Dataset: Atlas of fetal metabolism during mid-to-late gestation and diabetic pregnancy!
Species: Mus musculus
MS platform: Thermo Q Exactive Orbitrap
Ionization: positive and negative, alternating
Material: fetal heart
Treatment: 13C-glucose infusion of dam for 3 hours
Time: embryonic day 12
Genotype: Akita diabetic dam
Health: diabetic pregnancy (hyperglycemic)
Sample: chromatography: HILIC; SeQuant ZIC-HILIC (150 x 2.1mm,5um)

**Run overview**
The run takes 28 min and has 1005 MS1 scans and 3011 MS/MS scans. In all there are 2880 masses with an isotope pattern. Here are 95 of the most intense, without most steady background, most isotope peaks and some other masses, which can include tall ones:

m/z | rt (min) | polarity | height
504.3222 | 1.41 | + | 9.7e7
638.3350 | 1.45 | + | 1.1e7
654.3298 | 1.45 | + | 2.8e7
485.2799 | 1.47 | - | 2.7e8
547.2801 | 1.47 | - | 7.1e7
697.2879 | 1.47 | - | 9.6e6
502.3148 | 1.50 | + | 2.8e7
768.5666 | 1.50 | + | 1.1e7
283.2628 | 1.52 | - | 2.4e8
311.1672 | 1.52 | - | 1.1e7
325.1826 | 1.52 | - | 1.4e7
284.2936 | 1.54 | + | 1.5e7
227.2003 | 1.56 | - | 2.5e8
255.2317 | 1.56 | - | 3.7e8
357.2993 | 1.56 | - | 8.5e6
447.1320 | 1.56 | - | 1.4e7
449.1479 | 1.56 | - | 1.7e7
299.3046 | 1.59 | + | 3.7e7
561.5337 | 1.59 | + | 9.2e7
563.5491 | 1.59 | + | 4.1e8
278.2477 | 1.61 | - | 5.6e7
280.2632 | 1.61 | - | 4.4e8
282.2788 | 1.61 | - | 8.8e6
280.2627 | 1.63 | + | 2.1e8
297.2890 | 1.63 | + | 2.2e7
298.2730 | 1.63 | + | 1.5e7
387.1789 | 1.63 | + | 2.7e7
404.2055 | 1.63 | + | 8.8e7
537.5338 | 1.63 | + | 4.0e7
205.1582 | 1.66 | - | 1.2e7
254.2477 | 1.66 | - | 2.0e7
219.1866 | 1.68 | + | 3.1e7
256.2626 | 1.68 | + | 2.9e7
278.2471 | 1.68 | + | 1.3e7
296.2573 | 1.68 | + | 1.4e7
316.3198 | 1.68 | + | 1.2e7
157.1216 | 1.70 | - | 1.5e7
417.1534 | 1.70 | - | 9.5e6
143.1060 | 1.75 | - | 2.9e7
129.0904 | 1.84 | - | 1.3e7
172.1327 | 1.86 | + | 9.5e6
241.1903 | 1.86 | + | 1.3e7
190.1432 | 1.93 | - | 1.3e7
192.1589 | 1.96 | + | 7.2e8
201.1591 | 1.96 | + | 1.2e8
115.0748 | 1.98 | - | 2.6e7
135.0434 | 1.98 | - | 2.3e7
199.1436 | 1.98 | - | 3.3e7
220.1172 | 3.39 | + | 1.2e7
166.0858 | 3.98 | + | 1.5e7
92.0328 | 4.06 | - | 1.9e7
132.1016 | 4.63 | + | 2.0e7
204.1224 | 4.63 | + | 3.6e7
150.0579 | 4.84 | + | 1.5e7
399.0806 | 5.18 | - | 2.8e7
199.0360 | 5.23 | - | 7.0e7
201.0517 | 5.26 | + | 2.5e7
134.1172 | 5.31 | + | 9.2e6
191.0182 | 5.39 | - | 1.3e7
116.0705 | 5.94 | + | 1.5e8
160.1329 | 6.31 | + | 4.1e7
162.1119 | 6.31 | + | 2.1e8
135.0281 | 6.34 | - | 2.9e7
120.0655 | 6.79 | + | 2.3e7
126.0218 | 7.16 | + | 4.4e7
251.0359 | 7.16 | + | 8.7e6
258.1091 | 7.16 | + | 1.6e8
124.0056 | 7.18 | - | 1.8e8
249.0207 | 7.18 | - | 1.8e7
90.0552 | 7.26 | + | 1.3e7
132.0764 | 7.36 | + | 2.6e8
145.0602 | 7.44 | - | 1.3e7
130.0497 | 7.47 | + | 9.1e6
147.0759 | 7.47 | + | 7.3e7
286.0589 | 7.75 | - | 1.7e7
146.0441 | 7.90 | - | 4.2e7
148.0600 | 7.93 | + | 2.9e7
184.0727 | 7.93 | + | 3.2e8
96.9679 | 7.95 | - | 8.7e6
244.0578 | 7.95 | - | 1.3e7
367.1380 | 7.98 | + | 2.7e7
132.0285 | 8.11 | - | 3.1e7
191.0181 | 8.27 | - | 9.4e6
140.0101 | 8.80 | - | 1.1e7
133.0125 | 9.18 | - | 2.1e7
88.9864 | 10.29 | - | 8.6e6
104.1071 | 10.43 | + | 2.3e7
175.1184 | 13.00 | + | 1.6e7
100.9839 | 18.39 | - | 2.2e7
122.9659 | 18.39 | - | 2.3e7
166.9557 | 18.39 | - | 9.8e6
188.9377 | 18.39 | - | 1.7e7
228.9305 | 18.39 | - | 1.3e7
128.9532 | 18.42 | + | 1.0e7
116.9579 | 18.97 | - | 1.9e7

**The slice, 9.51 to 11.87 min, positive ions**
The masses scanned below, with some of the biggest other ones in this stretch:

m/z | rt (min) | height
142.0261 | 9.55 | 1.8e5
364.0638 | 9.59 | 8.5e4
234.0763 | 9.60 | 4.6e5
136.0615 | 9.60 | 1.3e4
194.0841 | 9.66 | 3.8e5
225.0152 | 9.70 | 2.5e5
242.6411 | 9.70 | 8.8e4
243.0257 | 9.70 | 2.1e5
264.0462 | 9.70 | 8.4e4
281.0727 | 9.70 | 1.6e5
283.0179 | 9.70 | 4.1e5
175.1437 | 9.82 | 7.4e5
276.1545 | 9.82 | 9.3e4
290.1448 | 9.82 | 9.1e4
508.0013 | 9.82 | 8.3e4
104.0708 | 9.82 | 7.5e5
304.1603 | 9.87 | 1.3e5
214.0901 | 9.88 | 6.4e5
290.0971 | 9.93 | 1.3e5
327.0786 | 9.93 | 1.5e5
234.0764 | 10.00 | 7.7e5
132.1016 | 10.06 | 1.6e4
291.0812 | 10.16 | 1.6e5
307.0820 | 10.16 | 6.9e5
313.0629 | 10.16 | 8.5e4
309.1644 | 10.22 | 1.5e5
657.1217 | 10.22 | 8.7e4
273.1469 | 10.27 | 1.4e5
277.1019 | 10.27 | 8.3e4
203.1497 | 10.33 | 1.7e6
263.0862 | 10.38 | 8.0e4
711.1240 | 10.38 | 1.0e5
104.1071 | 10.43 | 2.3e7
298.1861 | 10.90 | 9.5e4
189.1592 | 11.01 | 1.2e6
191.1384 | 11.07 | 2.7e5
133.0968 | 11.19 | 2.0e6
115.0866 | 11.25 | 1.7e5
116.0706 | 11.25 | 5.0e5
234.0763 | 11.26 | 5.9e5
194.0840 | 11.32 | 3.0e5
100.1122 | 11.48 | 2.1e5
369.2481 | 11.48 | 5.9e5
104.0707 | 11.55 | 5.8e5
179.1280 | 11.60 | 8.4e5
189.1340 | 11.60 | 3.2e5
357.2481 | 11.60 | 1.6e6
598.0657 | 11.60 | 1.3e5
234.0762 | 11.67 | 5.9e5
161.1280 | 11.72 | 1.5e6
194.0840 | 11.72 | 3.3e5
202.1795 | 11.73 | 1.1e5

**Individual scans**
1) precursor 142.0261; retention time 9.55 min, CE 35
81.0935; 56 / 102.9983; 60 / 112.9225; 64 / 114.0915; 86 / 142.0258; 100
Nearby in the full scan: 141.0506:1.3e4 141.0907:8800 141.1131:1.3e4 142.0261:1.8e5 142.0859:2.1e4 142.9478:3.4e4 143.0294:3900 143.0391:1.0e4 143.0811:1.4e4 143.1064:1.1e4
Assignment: Ion formula probably C2H9NO4P+. Much of the strong signal is not assigned to this ion.

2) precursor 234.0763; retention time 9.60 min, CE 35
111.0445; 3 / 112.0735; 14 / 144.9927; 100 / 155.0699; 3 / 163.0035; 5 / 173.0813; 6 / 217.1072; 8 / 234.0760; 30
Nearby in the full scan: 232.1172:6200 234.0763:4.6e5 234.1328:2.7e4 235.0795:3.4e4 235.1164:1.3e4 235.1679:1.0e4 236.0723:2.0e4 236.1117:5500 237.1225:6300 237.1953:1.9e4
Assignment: Tentatively C[N+](C)(CCO)CCCS(=O)(=O)[O-] (C7H17NO4S, [M+Na]+). Confidence 0.59.
Candidates for C7H17NO4S [M+Na]+, with the chance of each: 59% C[N+](C)(CCO)CCCS(=O)(=O)[O-]; 41% none of these
Peak assignments: 112.0735 = C4H11NNaO+; 144.9927 = C3H6NaO3S+ (loss of C4H11NO); 163.0035 = C3H8NaO4S+ (loss of C4H9N); 234.0760 = precursor

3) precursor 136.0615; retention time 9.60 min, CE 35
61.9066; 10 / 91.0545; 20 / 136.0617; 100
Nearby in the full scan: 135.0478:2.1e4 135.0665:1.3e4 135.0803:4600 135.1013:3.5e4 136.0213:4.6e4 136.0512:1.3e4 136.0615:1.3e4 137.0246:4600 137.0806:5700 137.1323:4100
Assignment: Ion formula probably C5H6N5+. This scan alone may not settle the call. The spectrum may be mixed.

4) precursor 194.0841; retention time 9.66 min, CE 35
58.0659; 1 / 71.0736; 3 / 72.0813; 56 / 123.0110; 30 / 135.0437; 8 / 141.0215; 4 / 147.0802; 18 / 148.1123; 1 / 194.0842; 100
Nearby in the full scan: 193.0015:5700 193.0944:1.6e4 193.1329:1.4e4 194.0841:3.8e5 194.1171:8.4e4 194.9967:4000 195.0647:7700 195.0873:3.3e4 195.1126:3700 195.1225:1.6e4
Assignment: Ion formula probably C7H16NO3S+. Confidence 0.77.
Peak assignments: 72.0813 = C4H10N+; 123.0110 = C3H7O3S+ (loss of C4H9N); 194.0842 = precursor

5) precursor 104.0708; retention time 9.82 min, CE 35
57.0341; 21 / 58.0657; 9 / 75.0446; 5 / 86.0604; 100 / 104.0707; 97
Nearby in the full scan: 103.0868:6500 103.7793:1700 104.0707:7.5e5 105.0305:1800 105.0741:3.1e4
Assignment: Tentatively 3-aminoisobutanoic acid, CC(CN)C(=O)O (C4H9NO2, [M+H]+). Confidence 0.62.
Candidates for C4H9NO2 [M+H]+, with the chance of each: 62% 3-aminoisobutanoic acid, CC(CN)C(=O)O; 38% none of these
Peak assignments: 57.0341 = C3H5O+ (loss of CH5NO); 58.0657 = C3H8N+ (loss of CH2O2); 75.0446 = C3H7O2+ (loss of CH3N); 86.0604 = C4H8NO+ (loss of H2O); 104.0707 = precursor

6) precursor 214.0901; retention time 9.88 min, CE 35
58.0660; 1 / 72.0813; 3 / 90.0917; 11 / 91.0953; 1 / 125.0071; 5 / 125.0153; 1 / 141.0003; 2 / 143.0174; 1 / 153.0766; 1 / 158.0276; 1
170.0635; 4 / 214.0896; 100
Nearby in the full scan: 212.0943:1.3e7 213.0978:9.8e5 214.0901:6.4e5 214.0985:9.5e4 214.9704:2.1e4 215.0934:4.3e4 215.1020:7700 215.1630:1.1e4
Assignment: Ion formula probably C7H18NO4S+. What was isolated is the M+2 isotope of that ion.

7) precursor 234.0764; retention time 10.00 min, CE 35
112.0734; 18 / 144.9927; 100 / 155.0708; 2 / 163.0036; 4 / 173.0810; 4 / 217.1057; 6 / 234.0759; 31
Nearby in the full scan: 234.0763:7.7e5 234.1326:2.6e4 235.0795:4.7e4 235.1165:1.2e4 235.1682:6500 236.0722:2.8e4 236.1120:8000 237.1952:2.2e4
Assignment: Tentatively C[N+](C)(CCO)CCCS(=O)(=O)[O-] (C7H17NO4S, [M+Na]+). Confidence 0.59.
Candidates for C7H17NO4S [M+Na]+, with the chance of each: 59% C[N+](C)(CCO)CCCS(=O)(=O)[O-]; 41% none of these
Peak assignments: 112.0734 = C4H11NNaO+; 144.9927 = C3H6NaO3S+ (loss of C4H11NO); 163.0036 = C3H8NaO4S+ (loss of C4H9N); 234.0759 = precursor

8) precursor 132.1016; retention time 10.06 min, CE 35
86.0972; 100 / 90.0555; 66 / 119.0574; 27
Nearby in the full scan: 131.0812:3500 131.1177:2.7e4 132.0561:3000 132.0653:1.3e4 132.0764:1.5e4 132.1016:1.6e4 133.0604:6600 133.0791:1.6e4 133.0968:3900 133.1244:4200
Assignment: Ion C6H14NO2+, likely [M+H]+ of C6H13NO2; structure open. Confidence 0.90. The spectrum may be mixed.
Candidates for C6H13NO2 [M+H]+, with the chance of each: 12% 2-(propan-2-ylamino)propanoic acid, CC(C)NC(C)C(=O)O; 6% 2-[methyl(propan-2-yl)amino]acetic acid, CC(C)N(C)CC(=O)O; 5% Leucine, CC(C)CC(N)C(=O)O; 4% Isoleucine, CCC(C)C(N)C(=O)O; 73% none of these
Peak assignments: 86.0972 = C5H12N+ (loss of CH2O2); 90.0555 = C3H8NO2+ (loss of C3H6)

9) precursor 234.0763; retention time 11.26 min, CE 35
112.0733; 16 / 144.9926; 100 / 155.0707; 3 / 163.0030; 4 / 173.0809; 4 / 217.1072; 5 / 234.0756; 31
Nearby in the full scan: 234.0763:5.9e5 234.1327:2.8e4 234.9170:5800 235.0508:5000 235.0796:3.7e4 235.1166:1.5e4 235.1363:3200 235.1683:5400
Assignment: Tentatively C[N+](C)(CCO)CCCS(=O)(=O)[O-] (C7H17NO4S, [M+Na]+). Confidence 0.59.
Candidates for C7H17NO4S [M+Na]+, with the chance of each: 59% C[N+](C)(CCO)CCCS(=O)(=O)[O-]; 41% none of these
Peak assignments: 112.0733 = C4H11NNaO+; 144.9926 = C3H6NaO3S+ (loss of C4H11NO); 234.0756 = precursor

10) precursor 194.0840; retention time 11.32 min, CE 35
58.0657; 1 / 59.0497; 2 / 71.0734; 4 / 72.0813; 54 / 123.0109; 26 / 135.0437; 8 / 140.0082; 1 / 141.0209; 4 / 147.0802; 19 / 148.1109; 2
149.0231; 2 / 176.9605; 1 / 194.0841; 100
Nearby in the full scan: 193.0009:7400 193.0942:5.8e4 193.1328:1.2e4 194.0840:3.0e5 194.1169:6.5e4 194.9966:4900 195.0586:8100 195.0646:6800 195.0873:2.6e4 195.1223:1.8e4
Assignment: Ion formula probably C7H16NO3S+. Confidence 0.77.
Peak assignments: 72.0813 = C4H10N+; 123.0109 = C3H7O3S+ (loss of C4H9N); 194.0841 = precursor

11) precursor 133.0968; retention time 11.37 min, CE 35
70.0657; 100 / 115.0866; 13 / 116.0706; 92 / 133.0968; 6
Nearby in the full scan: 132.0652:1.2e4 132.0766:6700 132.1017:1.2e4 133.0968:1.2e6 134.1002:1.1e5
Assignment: [M+H]+ of C5H12N2O2, probably Ornithine, NCCCC(N)C(=O)O. Confidence 0.83.
Candidates for C5H12N2O2 [M+H]+, with the chance of each: 83% Ornithine, NCCCC(N)C(=O)O; 17% none of these
Peak assignments: 70.0657 = C4H8N+ (loss of CH5NO2); 115.0866 = C5H11N2O+ (loss of H2O); 116.0706 = C5H10NO2+ (loss of NH3); 133.0968 = precursor

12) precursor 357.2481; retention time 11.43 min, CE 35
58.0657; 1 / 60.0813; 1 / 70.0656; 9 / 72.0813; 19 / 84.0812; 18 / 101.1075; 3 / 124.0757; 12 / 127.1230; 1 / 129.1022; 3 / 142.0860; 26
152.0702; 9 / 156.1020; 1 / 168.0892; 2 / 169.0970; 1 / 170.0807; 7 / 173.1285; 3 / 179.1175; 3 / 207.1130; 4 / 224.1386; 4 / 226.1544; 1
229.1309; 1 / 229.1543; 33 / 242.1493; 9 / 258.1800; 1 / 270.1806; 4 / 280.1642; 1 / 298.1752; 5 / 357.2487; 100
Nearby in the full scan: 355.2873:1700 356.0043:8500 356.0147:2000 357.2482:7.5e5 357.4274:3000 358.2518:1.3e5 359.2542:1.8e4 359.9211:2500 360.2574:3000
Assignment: Ion formula probably C17H33N4O4+. The call may need more than this one scan. Confidence 0.79.
Peak assignments: 70.0656 = C4H8N+; 72.0813 = C4H10N+; 84.0812 = C5H10N+; 101.1075 = C5H13N2+; 124.0757 = C7H10NO+; 129.1022 = C6H13N2O+; 142.0860 = C7H12NO2+; 152.0702 = C8H10NO2+; 170.0807 = C8H12NO3+; 173.1285 = C8H17N2O2+; 179.1175 = C10H15N2O+; 224.1386 = C11H18N3O2+; 229.1543 = C11H21N2O3+; 242.1493 = C11H20N3O3+; 270.1806 = C13H24N3O3+ (loss of C4H9NO); 298.1752 = C14H24N3O4+ (loss of C3H9N); 357.2487 = precursor

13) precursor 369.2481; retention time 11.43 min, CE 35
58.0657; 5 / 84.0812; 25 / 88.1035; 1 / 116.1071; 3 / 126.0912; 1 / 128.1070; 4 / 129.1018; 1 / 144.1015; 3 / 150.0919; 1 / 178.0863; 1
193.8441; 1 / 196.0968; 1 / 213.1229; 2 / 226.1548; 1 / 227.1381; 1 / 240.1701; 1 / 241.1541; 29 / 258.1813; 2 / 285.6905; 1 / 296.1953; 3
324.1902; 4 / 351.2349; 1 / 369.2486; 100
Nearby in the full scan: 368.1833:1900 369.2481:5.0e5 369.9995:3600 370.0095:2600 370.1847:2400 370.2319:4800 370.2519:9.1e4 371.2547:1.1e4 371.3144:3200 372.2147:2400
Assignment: Ion formula probably C18H33N4O4+. Confidence 0.81.
Peak assignments: 58.0657 = C3H8N+; 84.0812 = C5H10N+; 116.1071 = C6H14NO+; 128.1070 = C7H14NO+; 129.1018 = C6H13N2O+; 144.1015 = C7H14NO2+; 150.0919 = C9H12NO+; 213.1229 = C10H17N2O3+; 240.1701 = C12H22N3O2+; 241.1541 = C12H21N2O3+; 258.1813 = C12H24N3O3+; 369.2486 = precursor

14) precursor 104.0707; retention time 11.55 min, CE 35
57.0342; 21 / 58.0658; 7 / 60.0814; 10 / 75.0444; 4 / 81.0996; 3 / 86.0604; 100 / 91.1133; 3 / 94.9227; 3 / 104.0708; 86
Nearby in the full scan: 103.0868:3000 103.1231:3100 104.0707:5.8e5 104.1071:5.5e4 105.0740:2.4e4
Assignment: Tentatively 3-aminoisobutanoic acid, CC(CN)C(=O)O (C4H9NO2, [M+H]+). Confidence 0.62.
Candidates for C4H9NO2 [M+H]+, with the chance of each: 62% 3-aminoisobutanoic acid, CC(CN)C(=O)O; 38% none of these
Peak assignments: 57.0342 = C3H5O+ (loss of CH5NO); 58.0658 = C3H8N+ (loss of CH2O2); 60.0814 = C3H10N+ (loss of CO2); 86.0604 = C4H8NO+ (loss of H2O); 104.0708 = precursor

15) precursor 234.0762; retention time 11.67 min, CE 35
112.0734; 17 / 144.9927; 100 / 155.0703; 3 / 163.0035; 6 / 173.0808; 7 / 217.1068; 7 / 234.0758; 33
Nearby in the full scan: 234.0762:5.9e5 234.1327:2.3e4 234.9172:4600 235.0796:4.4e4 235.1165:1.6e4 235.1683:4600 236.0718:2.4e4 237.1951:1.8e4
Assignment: Tentatively C[N+](C)(CCO)CCCS(=O)(=O)[O-] (C7H17NO4S, [M+Na]+). Confidence 0.59.
Candidates for C7H17NO4S [M+Na]+, with the chance of each: 59% C[N+](C)(CCO)CCCS(=O)(=O)[O-]; 41% none of these
Peak assignments: 112.0734 = C4H11NNaO+; 144.9927 = C3H6NaO3S+ (loss of C4H11NO); 163.0035 = C3H8NaO4S+ (loss of C4H9N); 234.0758 = precursor

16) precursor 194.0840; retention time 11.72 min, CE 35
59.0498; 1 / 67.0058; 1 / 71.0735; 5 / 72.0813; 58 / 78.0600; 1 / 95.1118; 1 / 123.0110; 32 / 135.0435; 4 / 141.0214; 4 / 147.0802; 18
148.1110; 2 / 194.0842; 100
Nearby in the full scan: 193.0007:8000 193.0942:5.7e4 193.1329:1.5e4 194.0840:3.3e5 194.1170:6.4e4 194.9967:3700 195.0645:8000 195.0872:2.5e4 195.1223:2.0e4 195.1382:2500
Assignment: Ion formula probably C7H16NO3S+. Confidence 0.77.
Peak assignments: 72.0813 = C4H10N+; 123.0110 = C3H7O3S+ (loss of C4H9N); 194.0842 = precursor

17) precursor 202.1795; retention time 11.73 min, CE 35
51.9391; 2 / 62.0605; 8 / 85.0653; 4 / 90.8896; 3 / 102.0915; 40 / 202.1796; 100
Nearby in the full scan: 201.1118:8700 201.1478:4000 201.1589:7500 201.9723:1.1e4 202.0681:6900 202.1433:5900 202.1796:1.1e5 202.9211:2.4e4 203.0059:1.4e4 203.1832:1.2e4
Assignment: [M+H]+ of C11H23NO2, probably 4-Hydroxy-1-(2-hydroxyethyl)-2,2,6,6-tetramethylpiperidine, CC1(C)CC(O)CC(C)(C)N1CCO. Confidence 0.78.
Candidates for C11H23NO2 [M+H]+, with the chance of each: 78% 4-Hydroxy-1-(2-hydroxyethyl)-2,2,6,6-tetramethylpiperidine, CC1(C)CC(O)CC(C)(C)N1CCO; 4% 1-(2-hydroxyethyl)-2,2,5,6-tetramethylpiperidin-4-ol, CC1C(O)CC(C)(C)N(CCO)C1C; 4% 1-(2-hydroxyethyl)-2,2,5,5-tetramethylpiperidin-4-ol, CC1(C)CN(CCO)C(C)(C)CC1O; 14% none of these
Peak assignments: 62.0605 = C2H8NO+; 85.0653 = C5H9O+; 102.0915 = C5H12NO+; 202.1796 = precursor

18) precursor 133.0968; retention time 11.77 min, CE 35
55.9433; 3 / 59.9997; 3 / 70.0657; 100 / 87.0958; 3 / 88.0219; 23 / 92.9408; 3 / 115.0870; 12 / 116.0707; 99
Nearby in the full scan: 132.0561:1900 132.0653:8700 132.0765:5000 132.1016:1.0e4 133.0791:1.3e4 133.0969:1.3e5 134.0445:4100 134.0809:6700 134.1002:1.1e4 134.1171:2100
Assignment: [M+H]+ of C5H12N2O2, probably Ornithine, NCCCC(N)C(=O)O. Confidence 0.81.
Candidates for C5H12N2O2 [M+H]+, with the chance of each: 81% Ornithine, NCCCC(N)C(=O)O; 19% none of these
Peak assignments: 70.0657 = C4H8N+ (loss of CH5NO2); 115.0870 = C5H11N2O+ (loss of H2O); 116.0707 = C5H10NO2+ (loss of NH3)

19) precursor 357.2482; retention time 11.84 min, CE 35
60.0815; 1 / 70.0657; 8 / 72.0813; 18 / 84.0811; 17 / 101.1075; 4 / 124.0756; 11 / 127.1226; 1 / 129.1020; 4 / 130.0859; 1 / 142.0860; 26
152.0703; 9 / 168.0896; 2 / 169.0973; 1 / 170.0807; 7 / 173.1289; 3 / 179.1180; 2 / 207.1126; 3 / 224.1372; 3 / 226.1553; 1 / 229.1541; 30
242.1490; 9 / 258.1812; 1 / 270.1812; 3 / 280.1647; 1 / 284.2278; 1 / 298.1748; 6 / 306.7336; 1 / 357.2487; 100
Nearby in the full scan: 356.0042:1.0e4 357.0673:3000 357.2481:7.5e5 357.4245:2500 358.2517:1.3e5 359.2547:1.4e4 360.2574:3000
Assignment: Ion formula probably C17H33N4O4+. The call may need more than this one scan. Confidence 0.82.
Peak assignments: 70.0657 = C4H8N+; 72.0813 = C4H10N+; 84.0811 = C5H10N+; 101.1075 = C5H13N2+; 124.0756 = C7H10NO+; 129.1020 = C6H13N2O+; 142.0860 = C7H12NO2+; 152.0703 = C8H10NO2+; 169.0973 = C8H13N2O2+; 170.0807 = C8H12NO3+; 173.1289 = C8H17N2O2+; 179.1180 = C10H15N2O+; 229.1541 = C11H21N2O3+; 242.1490 = C11H20N3O3+; 270.1812 = C13H24N3O3+ (loss of C4H9NO); 280.1647 = C14H22N3O3+; 357.2487 = precursor

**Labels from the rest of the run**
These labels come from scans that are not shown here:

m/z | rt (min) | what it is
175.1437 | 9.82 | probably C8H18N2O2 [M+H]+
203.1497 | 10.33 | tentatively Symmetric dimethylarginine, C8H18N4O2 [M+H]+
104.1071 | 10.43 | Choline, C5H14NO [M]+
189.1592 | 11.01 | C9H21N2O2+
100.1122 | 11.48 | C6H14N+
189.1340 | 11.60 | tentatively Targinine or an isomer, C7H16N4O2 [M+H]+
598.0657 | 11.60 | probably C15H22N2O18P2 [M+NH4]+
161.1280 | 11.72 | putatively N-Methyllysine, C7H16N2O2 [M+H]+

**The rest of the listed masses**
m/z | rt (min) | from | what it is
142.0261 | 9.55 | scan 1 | tentatively C2H9NO4P+ (the spectrum may be mixed)
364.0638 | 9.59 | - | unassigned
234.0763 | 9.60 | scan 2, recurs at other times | tentatively C[N+](C)(CCO)CCCS(=O)(=O)[O-], C7H17NO4S [M+Na]+, usually a lab contaminant (perhaps background, or a peak's tail)
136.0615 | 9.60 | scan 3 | tentatively C5H6N5+ (the spectrum may be mixed)
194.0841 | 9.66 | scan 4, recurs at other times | tentatively C7H16NO3S+ (perhaps background, or a peak's tail)
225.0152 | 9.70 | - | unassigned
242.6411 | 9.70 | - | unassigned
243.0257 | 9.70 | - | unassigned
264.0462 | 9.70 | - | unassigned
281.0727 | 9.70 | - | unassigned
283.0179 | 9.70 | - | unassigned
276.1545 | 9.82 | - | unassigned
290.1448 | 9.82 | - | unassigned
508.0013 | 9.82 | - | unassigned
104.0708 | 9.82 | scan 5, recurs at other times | tentatively 3-aminoisobutanoic acid, C4H9NO2 [M+H]+ (perhaps background, or a peak's tail)
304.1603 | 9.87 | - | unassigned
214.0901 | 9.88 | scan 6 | perhaps an isotope peak of C7H18NO4S+
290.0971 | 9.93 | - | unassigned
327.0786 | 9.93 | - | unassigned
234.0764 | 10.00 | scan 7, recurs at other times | tentatively C[N+](C)(CCO)CCCS(=O)(=O)[O-], C7H17NO4S [M+Na]+, usually a lab contaminant (perhaps background, or a peak's tail)
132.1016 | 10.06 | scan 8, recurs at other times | probably C6H13NO2 [M+H]+ (the spectrum may be mixed) (perhaps background, or a peak's tail)
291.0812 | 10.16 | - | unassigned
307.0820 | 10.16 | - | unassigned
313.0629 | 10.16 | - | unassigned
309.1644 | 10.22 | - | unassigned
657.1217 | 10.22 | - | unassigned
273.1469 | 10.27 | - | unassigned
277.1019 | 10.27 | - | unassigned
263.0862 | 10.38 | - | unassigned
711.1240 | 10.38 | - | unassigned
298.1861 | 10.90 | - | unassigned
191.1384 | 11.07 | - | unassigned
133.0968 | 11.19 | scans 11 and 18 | likely Ornithine, C5H12N2O2 [M+H]+
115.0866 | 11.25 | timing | probably [M+H-H2O]+ of the molecule that gives 133.0968 (likely Ornithine)
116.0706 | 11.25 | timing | probably [M+H-NH3]+ of the molecule that gives 133.0968 (likely Ornithine)
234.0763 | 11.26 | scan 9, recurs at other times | tentatively C[N+](C)(CCO)CCCS(=O)(=O)[O-], C7H17NO4S [M+Na]+, usually a lab contaminant (perhaps background, or a peak's tail)
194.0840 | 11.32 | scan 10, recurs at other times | tentatively C7H16NO3S+ (perhaps background, or a peak's tail)
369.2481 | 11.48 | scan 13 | tentatively C18H33N4O4+
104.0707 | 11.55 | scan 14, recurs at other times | tentatively 3-aminoisobutanoic acid, C4H9NO2 [M+H]+ (perhaps background, or a peak's tail)
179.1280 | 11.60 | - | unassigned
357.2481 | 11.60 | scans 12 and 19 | tentatively C17H33N4O4+
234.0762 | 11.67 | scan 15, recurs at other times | tentatively C[N+](C)(CCO)CCCS(=O)(=O)[O-], C7H17NO4S [M+Na]+, usually a lab contaminant (perhaps background, or a peak's tail)
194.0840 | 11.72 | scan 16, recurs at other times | tentatively C7H16NO3S+ (perhaps background, or a peak's tail)
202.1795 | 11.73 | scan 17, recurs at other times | likely 4-Hydroxy-1-(2-hydroxyethyl)-2,2,6,6-tetramethylpiperidine, C11H23NO2 [M+H]+, usually a lab contaminant (perhaps background, or a peak's tail)

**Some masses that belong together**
- At 11.19 min, 3 masses probably come from one molecule, likely Ornithine (C5H12N2O2): 133.0968 [M+H]+, 115.0866 [M+H-H2O]+ and 116.0706 [M+H-NH3]+.